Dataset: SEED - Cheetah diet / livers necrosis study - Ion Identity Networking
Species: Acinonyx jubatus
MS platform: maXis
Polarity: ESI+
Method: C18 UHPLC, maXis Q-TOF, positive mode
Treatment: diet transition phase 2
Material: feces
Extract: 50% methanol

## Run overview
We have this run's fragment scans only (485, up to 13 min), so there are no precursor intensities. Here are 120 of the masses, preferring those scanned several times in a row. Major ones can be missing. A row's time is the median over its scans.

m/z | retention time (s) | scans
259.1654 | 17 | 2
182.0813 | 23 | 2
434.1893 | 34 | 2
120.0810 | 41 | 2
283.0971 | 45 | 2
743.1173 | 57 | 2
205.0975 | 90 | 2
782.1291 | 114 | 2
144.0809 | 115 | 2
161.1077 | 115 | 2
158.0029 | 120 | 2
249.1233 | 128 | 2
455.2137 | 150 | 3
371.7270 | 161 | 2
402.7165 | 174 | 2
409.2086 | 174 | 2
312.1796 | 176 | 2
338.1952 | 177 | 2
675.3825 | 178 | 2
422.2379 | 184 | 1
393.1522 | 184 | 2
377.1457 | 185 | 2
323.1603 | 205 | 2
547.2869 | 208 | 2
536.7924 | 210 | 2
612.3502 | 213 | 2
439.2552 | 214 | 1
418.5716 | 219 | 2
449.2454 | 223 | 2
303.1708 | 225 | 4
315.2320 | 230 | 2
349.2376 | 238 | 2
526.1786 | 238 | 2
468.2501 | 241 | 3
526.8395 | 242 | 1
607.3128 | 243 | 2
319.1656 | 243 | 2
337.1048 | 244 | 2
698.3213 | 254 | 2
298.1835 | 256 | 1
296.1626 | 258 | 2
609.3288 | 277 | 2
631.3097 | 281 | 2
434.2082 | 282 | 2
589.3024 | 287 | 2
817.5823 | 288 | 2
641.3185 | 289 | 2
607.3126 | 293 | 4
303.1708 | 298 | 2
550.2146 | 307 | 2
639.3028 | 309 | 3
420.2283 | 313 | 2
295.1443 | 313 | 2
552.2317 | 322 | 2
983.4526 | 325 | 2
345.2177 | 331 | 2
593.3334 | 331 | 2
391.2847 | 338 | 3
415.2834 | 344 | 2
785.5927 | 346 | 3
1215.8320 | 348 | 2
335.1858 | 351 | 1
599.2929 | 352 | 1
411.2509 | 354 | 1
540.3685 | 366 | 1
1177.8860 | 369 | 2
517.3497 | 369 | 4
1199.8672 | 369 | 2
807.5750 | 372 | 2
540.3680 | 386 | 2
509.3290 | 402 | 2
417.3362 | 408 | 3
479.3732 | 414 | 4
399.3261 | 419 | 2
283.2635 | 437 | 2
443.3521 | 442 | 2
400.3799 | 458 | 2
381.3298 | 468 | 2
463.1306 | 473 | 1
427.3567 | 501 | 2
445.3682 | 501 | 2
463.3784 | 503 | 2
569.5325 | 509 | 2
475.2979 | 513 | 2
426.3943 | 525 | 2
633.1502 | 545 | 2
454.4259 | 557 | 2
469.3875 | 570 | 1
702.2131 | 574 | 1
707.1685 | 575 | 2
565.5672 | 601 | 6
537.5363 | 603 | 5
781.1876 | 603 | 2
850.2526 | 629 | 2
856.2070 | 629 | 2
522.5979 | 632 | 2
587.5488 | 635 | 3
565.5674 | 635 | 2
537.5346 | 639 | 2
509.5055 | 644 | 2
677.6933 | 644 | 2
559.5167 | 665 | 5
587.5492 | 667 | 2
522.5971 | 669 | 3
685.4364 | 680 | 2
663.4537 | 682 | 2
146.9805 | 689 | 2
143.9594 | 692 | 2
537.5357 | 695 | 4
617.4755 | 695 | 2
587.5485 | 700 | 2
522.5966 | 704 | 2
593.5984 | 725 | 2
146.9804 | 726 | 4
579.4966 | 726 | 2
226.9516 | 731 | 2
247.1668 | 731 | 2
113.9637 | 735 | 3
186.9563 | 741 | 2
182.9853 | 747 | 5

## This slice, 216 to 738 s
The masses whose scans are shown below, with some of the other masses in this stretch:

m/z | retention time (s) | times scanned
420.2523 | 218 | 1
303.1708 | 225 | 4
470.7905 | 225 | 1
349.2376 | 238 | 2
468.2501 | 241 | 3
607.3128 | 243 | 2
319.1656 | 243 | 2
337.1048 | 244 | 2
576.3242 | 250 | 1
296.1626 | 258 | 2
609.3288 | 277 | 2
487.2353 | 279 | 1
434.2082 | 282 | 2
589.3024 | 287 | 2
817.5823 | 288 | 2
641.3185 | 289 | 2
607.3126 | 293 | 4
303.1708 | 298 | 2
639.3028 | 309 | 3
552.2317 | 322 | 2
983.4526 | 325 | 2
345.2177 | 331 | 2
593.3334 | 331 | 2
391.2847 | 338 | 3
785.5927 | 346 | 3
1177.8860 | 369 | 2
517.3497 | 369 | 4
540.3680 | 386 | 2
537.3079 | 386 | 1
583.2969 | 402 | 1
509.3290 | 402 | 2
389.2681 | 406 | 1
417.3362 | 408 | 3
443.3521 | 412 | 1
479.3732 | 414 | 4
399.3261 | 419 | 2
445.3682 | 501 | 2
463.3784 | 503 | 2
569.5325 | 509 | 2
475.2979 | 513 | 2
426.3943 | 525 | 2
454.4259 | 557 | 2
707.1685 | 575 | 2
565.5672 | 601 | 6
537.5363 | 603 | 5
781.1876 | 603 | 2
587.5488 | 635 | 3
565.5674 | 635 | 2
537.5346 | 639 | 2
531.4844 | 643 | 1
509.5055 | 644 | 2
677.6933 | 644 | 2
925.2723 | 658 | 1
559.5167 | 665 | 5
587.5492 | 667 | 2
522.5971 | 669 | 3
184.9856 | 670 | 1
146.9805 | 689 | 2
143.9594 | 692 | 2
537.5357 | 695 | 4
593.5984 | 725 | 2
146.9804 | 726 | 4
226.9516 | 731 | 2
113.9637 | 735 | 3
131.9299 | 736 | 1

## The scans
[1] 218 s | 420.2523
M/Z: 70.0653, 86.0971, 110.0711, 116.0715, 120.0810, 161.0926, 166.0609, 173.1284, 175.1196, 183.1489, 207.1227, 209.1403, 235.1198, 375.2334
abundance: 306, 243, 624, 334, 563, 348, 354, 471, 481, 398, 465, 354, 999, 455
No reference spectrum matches. No confident formula. Fragments with one fitting formula: 173.1284 C8H17N2O2+, 166.0609 C7H8N3O2+, 161.0926 C6H13N2O3+, 120.0810 C8H10N+, 110.0711 C5H8N3+, 70.0653 C4H8N+. Often a marker: 120.0810 (phenylalanine immonium), 110.0711 (histidine immonium), 70.0653 (proline immonium); isomers are possible.

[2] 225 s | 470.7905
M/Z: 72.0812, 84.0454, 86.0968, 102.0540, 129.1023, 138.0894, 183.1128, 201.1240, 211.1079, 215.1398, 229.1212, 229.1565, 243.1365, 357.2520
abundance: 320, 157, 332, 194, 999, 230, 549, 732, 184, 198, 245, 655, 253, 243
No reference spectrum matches. No confident formula. Fragments with one fitting formula: 129.1023 C6H13N2O+, 86.0968 C5H12N+, 72.0812 C4H10N+. Often a marker: 86.0968 (leucine or isoleucine immonium); isomers are possible.

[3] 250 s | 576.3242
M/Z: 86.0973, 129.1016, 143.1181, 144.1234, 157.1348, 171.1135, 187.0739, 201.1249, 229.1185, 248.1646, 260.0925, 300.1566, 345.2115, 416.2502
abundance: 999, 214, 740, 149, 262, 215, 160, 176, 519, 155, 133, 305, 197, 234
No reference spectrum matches. No confident formula. Fragments with one fitting formula: 171.1135 C8H15N2O2+, 143.1181 C7H15N2O+.

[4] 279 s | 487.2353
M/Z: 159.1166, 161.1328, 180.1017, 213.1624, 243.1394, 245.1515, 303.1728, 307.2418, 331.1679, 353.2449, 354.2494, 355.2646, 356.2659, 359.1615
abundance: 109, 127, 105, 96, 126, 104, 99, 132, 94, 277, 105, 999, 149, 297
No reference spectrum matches. No confident formula. Fragments with one fitting formula: 161.1328 C12H17+, 159.1166 C12H15+.

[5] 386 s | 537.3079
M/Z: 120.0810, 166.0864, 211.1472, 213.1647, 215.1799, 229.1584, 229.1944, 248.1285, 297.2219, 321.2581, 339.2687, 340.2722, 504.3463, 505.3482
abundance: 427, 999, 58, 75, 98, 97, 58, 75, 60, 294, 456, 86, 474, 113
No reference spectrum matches. No confident formula. Fragments with one fitting formula: 120.0810 C8H10N+. Often a marker: 120.0810 (phenylalanine immonium); isomers are possible.

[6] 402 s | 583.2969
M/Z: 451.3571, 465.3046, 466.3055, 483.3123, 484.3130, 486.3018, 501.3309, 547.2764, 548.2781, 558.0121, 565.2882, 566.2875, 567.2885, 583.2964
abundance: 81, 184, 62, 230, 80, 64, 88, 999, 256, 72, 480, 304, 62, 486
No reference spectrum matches. No confident formula. Mass differences fit H2O to 565.2882, 2 H2O to 547.2764.

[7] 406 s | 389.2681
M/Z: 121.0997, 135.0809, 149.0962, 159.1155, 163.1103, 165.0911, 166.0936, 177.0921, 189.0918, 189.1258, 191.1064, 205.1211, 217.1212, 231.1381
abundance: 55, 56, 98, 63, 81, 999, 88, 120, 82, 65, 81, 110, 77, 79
C24H37O4+; most likely C24H36O4 as [M+H]+. No structure assigned.
Possible structures for C24H36O4 [M+H]+ (probability):
- CC(=CCCC(C)CCCC1(C)CCc2c(C)c(O)c(C)c(C)c2O1)C(=O)O (in silico), p=15%
- CCCCCCCC=CC1(C)CCc2c(C)c(OCC(=O)O)c(C)c(C)c2O1, p=9%
- none of these, p=76%
Peak formulas, by exact mass:
- 231.1381 C15H19O2+
- 191.1064 C12H15O2+
- 189.0918 C12H13O2+
- 177.0921 C11H13O2+
- 165.0911 C10H13O2+
- 149.0962 C10H13O+
- 135.0809 C9H11O+

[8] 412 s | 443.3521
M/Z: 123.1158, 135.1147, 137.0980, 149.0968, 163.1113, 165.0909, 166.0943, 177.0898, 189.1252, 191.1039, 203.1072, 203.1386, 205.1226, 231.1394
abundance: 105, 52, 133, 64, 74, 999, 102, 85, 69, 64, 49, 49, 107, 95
C29H47O3+; most likely C29H46O3 as [M+H]+. No structure assigned. Class: Prenol lipids.
Possible structures for C29H48O4 [M+H-H2O]+ (probability):
- 13'-carboxy-alpha-tocopherol, Cc1c(C)c2c(c(C)c1O)CCC(C)(CCCC(C)CCCC(C)CCCC(C)C(=O)O)O2, p=13%
- none of these, p=87%
Peak formulas, by exact mass:
- 205.1226 C13H17O2+
- 203.1072 C13H15O2+
- 165.0909 C10H13O2+
- 163.1113 C11H15O+
- 149.0968 C10H13O+

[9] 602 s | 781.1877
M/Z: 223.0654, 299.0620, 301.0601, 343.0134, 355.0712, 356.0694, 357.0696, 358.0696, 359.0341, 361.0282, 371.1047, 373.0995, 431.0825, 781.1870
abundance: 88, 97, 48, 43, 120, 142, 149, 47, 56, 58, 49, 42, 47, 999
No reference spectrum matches. No confident formula.

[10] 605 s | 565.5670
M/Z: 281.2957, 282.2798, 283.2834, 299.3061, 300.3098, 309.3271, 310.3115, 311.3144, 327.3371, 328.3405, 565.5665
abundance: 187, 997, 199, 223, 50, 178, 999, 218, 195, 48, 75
[M+H]+ of C36H72N2O2; probably N-[2-(hexadecanoylamino)ethyl]octadecanamide, CCCCCCCCCCCCCCCCCC(=O)NCCNC(=O)CCCCCCCCCCCCCCC or a near isomer.
Peak formulas, by exact mass:
- 565.5665 C36H73N2O2+ precursor
- 327.3371 C20H43N2O+
- 310.3115 C20H40NO+
- 309.3271 C20H41N2+
- 299.3061 C18H39N2O+
- 282.2798 C18H36NO+
- 281.2957 C18H37N2+

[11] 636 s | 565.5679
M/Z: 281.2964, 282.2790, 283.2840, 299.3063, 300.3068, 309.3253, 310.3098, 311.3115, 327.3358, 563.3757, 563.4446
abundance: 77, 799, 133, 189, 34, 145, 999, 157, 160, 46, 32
Composition C36H73N2O2+; not identified further.

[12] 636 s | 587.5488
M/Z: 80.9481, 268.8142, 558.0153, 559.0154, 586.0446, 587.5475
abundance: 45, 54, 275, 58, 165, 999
Composition C36H72N2NaO2+; not identified further. This ion alone may not settle the call.

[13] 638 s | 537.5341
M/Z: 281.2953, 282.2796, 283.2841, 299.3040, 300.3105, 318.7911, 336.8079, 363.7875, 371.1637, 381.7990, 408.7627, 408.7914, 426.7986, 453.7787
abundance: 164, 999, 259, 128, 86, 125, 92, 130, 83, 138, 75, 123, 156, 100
[M+H]+ of C34H68N2O2; a weak lead is N-[2-(hexadecanoylamino)ethyl]hexadecanamide, CCCCCCCCCCCCCCCC(=O)NCCNC(=O)CCCCCCCCCCCCCCC or something close to it.
Peak formulas, by exact mass:
- 282.2796 C18H36NO+
- 281.2953 C18H37N2+

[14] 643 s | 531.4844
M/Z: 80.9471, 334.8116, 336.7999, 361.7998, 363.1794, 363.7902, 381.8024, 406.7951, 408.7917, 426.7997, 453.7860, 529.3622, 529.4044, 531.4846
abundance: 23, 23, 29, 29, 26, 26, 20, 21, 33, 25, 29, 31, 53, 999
Composition C32H64N2NaO2+; not identified further. This ion alone may not settle the call.

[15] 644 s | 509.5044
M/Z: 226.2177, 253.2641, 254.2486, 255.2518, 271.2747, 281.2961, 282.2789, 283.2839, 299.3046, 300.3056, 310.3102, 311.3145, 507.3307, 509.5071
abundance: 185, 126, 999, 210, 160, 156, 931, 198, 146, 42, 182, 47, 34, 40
[M+H]+ of C32H64N2O2; a weak lead is N-[2-(tetradecanoylamino)ethyl]hexadecanamide, CCCCCCCCCCCCCCCC(=O)NCCNC(=O)CCCCCCCCCCCCC or something close to it.
Peak formulas, by exact mass:
- 509.5071 C32H65N2O2+ precursor
- 310.3102 C20H40NO+
- 282.2789 C18H36NO+
- 281.2961 C18H37N2+
- 271.2747 C16H35N2O+
- 254.2486 C16H32NO+
- 253.2641 C16H33N2+
- 226.2177 C14H28NO+

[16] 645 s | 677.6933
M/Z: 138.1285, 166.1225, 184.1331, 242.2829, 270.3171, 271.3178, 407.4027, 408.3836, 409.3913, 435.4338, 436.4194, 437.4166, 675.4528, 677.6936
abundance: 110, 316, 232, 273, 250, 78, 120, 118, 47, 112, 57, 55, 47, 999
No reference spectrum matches. No confident formula. Fragments with one fitting formula: 166.1225 C10H16NO+, 138.1285 C9H16N+.

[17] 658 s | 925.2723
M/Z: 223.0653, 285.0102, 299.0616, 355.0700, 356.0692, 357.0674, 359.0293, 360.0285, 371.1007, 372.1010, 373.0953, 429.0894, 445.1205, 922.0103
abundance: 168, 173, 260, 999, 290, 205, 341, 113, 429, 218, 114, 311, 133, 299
Reads as siloxane background ion.

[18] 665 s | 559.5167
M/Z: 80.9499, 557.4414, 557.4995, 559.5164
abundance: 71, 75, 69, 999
Reads as inorganic or metal-containing ion. A better scan would help confirm this.

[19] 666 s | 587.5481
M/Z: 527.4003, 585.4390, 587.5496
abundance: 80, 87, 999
Composition C36H72N2NaO2+; not identified further. This ion alone may not settle the call.

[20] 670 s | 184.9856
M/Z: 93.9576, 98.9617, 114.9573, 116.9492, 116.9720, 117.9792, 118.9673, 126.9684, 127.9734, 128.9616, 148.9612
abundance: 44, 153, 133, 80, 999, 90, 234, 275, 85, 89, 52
Reads as inorganic or metal-containing ion.

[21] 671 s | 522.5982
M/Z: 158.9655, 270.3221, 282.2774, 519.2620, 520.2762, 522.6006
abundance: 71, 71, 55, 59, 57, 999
Tentative composition C36H76N+. A better scan would help confirm this.

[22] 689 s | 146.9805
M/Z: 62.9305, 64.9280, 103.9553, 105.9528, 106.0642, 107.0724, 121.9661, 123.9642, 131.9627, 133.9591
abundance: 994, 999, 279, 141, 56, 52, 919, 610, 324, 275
Reads as inorganic or metal-containing ion.

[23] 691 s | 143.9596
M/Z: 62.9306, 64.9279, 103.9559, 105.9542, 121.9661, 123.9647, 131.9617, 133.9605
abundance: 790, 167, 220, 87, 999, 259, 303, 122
Reads as inorganic or metal-containing ion.

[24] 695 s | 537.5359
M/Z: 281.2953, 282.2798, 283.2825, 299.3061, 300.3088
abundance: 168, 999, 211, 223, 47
[M+H]+ of C34H68N2O2; a weak lead is N-[2-(hexadecanoylamino)ethyl]hexadecanamide, CCCCCCCCCCCCCCCC(=O)NCCNC(=O)CCCCCCCCCCCCCCC or something close to it.
Peak formulas, by exact mass:
- 299.3061 C18H39N2O+
- 282.2798 C18H36NO+
- 281.2953 C18H37N2+

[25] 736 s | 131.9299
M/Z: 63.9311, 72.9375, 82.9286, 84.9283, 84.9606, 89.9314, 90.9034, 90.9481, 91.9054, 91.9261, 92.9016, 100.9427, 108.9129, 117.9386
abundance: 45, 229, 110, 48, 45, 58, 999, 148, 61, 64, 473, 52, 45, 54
Reads as inorganic or metal-containing ion.

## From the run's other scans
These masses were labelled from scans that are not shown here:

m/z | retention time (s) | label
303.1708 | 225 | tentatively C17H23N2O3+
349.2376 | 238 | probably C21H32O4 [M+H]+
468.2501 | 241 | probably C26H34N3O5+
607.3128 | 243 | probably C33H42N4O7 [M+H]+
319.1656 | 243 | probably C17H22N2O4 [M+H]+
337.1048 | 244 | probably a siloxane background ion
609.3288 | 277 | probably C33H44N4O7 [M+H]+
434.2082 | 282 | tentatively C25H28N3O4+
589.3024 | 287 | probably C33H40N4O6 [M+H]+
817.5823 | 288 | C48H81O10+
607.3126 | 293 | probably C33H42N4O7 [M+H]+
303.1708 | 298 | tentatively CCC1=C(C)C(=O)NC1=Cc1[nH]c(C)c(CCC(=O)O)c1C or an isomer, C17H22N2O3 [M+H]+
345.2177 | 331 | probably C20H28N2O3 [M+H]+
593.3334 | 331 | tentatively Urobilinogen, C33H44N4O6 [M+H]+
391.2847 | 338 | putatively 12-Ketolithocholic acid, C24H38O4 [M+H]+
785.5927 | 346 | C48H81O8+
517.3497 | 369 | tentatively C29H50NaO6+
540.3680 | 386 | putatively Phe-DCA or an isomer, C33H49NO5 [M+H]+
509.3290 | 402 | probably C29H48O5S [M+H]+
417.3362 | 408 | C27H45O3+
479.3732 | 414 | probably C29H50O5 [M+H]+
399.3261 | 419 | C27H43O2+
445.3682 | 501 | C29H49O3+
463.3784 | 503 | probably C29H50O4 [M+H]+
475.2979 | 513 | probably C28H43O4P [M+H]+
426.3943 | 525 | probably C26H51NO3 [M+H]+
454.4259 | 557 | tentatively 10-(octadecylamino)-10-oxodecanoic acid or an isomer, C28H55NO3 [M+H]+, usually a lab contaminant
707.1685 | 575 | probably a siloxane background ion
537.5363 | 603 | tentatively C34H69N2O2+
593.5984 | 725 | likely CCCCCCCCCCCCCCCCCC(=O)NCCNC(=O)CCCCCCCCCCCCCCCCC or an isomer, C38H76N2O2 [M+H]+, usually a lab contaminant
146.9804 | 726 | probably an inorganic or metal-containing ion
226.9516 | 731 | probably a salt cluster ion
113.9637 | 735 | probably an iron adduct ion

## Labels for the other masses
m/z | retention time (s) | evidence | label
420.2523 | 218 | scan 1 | unknown
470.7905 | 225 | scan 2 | unknown
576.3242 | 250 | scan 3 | unknown
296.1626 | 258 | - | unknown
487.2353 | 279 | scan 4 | unknown
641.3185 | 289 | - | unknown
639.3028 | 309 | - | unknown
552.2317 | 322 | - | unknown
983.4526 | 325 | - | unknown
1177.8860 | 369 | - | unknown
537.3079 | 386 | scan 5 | unknown
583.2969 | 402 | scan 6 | unknown
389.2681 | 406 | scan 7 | probably C24H36O4 [M+H]+
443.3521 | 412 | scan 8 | probably C29H46O3 [M+H]+
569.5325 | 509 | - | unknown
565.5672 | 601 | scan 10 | likely N-[2-(hexadecanoylamino)ethyl]octadecanamide or an isomer, C36H72N2O2 [M+H]+, usually a lab contaminant
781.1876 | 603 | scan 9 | unknown
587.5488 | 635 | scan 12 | probably C36H72N2NaO2+
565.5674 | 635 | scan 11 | probably C36H73N2O2+
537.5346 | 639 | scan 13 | tentatively N-[2-(hexadecanoylamino)ethyl]hexadecanamide or an isomer, C34H68N2O2 [M+H]+, usually a lab contaminant
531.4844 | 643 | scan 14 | probably C32H64N2NaO2+
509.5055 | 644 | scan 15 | tentatively N-[2-(tetradecanoylamino)ethyl]hexadecanamide or an isomer, C32H64N2O2 [M+H]+, usually a lab contaminant
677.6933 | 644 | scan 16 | unknown
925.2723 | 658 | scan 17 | probably a siloxane background ion
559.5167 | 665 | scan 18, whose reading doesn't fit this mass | unknown
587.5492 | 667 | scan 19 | probably C36H72N2NaO2+
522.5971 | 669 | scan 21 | tentatively C36H76N+
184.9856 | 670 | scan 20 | probably an inorganic or metal-containing ion
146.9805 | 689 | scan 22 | probably an inorganic or metal-containing ion
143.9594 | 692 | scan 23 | probably an inorganic or metal-containing ion
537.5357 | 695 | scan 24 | tentatively N-[2-(hexadecanoylamino)ethyl]hexadecanamide or an isomer, C34H68N2O2 [M+H]+, usually a lab contaminant
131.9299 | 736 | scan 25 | probably an inorganic or metal-containing ion